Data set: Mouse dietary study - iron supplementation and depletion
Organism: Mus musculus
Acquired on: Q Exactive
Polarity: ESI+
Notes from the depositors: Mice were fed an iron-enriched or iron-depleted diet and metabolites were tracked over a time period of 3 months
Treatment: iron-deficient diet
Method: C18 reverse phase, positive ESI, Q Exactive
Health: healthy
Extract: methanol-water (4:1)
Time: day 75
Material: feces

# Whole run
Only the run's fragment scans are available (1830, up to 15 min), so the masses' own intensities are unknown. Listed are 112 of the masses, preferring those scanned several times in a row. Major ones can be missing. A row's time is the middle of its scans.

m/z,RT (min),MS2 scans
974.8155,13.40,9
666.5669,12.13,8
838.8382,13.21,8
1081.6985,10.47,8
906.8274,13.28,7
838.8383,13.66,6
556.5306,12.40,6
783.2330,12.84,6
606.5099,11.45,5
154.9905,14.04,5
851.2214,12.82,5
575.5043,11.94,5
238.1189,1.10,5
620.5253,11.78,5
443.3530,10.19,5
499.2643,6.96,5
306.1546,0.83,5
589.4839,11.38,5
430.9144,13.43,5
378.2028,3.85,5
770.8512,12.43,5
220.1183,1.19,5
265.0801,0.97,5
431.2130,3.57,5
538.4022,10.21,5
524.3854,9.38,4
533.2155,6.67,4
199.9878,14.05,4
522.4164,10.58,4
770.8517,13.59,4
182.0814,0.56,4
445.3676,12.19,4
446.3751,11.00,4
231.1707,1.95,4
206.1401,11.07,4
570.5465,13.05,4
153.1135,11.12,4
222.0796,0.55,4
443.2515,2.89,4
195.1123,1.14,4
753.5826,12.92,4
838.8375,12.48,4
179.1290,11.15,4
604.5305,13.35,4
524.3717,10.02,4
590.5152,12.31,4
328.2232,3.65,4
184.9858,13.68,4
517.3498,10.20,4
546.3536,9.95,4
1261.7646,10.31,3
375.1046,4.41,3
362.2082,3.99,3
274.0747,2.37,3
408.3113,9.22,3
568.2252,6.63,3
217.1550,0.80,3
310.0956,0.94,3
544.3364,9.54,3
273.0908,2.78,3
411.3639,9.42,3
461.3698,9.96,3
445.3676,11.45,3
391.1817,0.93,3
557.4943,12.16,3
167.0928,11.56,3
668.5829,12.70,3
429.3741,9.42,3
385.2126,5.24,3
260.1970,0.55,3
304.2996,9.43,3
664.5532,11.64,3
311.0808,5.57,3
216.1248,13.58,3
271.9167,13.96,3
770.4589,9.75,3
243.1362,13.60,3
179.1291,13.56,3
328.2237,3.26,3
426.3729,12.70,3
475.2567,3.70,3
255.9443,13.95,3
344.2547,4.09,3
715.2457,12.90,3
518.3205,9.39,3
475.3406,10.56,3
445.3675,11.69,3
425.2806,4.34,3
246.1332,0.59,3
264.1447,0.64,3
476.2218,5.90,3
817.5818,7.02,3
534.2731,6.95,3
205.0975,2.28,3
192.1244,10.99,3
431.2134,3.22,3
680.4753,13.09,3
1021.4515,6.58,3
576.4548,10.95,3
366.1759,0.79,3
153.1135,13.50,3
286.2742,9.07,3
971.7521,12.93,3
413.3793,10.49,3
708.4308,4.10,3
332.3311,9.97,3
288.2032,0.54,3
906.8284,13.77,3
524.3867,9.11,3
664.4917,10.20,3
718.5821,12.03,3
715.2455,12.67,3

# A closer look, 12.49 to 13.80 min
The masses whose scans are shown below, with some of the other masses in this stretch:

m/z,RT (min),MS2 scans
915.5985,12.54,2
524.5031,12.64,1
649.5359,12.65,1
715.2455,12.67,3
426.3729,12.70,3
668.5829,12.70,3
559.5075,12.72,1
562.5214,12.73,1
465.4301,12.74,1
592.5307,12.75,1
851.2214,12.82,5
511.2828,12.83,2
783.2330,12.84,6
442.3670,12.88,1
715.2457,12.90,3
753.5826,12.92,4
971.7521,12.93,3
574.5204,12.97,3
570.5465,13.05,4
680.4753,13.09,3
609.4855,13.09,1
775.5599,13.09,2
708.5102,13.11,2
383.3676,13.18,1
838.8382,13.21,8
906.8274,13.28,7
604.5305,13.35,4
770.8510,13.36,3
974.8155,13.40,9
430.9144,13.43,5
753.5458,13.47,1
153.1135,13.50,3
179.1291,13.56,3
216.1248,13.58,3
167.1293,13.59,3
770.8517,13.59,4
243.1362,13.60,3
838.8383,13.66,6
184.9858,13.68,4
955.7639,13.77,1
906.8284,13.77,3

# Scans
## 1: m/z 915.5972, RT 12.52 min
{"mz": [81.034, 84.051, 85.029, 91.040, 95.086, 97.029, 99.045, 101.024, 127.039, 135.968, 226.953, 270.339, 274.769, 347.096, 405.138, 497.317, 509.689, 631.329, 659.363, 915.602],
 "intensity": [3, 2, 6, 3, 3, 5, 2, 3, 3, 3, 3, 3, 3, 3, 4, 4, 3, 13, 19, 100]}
Fragments with one fitting formula: 127.039 C6H7O3+, 101.024 C4H5O3+, 97.029 C5H5O2+, 91.040 C3H7O3+, 81.034 C5H5O+. No formula scored well. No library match.

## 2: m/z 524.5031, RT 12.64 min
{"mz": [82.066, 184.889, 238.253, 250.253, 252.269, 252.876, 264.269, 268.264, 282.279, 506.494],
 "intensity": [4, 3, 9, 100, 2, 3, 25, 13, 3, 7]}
Likely formula C33H65NO3 ([M+H]+, ion C33H66NO3+). Class: Sphingolipids.

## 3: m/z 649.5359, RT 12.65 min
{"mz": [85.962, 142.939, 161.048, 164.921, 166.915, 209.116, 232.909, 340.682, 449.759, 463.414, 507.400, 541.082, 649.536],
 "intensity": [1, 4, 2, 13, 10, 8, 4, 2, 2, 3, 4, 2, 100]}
Likely inorganic or metal-containing ion.

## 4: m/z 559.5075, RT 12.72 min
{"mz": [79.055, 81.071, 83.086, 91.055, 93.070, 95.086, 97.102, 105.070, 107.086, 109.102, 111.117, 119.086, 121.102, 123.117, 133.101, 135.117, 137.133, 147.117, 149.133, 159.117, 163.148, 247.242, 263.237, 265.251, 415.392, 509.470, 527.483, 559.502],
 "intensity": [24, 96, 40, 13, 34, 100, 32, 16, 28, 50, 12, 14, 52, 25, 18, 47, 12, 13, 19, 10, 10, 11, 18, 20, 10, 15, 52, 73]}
Mass differences fit CH4O to 527.483. Fragments with one fitting formula: 135.117 C10H15+, 121.102 C9H13+, 109.102 C8H13+, 95.086 C7H11+, 81.071 C6H9+. Candidate ion formulas, none certain: C37H67O3+, score 0.59. If right, neutral C37H66O3, [M+H]+. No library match.

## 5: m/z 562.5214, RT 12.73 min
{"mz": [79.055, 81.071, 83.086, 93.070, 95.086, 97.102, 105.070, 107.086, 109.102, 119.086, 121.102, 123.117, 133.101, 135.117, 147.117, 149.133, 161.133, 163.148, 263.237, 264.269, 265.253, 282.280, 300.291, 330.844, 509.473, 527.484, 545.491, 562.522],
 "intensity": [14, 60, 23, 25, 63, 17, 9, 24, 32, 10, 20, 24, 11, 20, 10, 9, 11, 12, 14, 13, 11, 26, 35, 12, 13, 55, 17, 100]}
Mass differences fit H2O + NH3 to 527.484. Candidate ion formulas, none certain: C36H68NO3+, score 0.73. Assuming C36H68NO3+: assigned ions: 95.086 C7H11+, 81.071 C6H9+. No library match.

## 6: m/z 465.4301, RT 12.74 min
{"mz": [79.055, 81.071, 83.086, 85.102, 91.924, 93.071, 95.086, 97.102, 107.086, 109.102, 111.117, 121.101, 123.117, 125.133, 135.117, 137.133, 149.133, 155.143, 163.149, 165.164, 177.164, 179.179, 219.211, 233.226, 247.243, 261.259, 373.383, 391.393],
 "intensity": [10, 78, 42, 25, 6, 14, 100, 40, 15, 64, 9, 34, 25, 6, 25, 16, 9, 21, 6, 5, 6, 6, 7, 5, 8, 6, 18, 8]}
Fragment formulas: 109.102 C8H13+, 95.086 C7H11+, 83.086 C6H11+, 81.071 C6H9+. Ion formula probably C30H57O3+.

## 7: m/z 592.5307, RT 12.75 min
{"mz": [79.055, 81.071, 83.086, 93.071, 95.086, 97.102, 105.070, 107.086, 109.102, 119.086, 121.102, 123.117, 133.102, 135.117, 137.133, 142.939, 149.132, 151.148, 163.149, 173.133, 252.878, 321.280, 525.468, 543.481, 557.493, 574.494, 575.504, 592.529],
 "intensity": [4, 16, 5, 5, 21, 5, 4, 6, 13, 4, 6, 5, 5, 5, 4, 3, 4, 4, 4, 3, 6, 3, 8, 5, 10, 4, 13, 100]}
Assigned ions: 575.504 C37H67O4+, 109.102 C8H13+, 95.086 C7H11+, 81.071 C6H9+. Ion C37H70NO4+; neutral C37H66O4, RDBE 5; structure open.

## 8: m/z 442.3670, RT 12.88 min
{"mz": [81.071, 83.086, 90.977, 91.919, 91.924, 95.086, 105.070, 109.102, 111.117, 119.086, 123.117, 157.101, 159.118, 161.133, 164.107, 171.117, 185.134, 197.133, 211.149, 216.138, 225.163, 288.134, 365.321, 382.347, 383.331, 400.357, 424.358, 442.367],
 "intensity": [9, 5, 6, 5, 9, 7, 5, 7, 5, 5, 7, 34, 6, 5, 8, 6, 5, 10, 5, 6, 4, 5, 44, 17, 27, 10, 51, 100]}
The ion is C29H48NO2+.

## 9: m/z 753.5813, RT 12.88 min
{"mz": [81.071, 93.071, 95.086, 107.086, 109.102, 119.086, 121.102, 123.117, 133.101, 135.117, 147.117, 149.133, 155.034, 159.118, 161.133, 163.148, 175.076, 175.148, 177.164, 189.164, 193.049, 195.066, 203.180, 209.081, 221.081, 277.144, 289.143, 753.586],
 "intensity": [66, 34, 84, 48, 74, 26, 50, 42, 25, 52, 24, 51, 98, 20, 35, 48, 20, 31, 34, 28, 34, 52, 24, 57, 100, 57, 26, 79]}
Fragments with one fitting formula: 149.133 C11H17+, 135.117 C10H15+, 109.102 C8H13+, 95.086 C7H11+, 81.071 C6H9+. Candidate ion formulas, none certain: C51H77O4+, score 0.55. If right, neutral C51H76O4, [M+H]+. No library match.

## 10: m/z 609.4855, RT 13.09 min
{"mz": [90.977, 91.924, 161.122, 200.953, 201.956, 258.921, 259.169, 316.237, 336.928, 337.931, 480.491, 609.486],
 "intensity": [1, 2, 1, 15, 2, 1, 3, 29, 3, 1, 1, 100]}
The ion is C38H66NaO4+. Class: Fatty Acyls. Another ion of the same compound would help confirm this.

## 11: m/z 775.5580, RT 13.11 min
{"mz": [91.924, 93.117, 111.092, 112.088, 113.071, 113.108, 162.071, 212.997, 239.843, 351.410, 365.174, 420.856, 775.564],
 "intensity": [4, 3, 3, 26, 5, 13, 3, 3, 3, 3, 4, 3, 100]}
Fragments with one fitting formula: 113.108 C6H13N2+, 113.071 C5H9N2O+, 111.092 C6H11N2+. No formula scored well. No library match.

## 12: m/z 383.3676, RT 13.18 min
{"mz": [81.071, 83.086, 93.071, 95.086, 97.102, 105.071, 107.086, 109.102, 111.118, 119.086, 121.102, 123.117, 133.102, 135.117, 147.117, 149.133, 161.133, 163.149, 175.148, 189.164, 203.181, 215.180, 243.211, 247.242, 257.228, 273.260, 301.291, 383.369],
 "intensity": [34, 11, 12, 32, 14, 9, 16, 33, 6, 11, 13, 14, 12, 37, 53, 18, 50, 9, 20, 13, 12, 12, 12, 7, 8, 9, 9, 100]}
The ion is C28H47+. Class: Steroids and steroid derivatives.
Chance of each structure:
  Campesterol, CC(C)C(C)CCC(C)C1CCC2C3CC=C4CC(O)CCC4(C)C3CCC12C as [M+H-H2O]+ 26%
  6alpha-hydroxycampestanol, CC(C)C(C)CCC(C)C1CCC2C3CC(O)C4CC(O)CCC4(C)C3CCC12C as [M+H-2H2O]+ 4%
  other 70%

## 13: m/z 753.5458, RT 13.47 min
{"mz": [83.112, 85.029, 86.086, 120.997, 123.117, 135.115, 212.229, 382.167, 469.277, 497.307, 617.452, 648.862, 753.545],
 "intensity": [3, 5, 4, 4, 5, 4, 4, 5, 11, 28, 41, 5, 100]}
Fragments with one fitting formula: 123.117 C9H15+, 85.029 C4H5O2+. No formula scored well. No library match.

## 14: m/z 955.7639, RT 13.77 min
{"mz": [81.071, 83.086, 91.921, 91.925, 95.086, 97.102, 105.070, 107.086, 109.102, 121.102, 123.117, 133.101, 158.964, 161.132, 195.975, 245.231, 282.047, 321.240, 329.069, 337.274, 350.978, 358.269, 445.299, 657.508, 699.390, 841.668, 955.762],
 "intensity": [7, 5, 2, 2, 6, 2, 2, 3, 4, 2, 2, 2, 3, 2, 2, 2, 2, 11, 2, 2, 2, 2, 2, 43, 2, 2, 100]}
Ion formula probably C57H104NaO9+.

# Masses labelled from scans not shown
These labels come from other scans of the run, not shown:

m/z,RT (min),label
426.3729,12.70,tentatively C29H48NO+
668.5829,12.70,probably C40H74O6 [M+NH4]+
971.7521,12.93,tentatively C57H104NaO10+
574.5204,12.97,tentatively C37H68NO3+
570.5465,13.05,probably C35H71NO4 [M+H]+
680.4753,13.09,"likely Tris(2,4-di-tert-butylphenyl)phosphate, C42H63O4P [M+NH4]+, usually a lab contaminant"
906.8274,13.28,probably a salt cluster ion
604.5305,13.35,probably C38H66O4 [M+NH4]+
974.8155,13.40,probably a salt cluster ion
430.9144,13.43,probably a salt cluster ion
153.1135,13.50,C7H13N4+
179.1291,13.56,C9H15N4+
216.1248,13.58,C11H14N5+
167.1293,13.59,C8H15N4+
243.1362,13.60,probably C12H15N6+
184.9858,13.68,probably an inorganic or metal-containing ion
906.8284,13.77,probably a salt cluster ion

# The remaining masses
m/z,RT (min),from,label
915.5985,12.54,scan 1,unassigned
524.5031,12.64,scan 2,probably C33H65NO3 [M+H]+
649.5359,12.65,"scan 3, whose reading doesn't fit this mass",unassigned
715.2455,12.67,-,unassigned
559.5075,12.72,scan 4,unassigned
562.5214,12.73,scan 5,unassigned
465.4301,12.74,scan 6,tentatively C30H57O3+
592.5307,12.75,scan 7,C37H70NO4+
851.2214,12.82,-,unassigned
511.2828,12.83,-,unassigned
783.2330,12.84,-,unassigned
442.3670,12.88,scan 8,C29H48NO2+
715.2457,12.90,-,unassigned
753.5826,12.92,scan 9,unassigned
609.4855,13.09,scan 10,probably C38H66NaO4+
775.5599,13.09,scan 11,unassigned
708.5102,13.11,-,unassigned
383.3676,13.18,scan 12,C28H47+
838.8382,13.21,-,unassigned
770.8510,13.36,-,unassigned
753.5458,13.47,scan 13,unassigned
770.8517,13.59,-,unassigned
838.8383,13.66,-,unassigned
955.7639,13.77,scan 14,tentatively C57H104NaO9+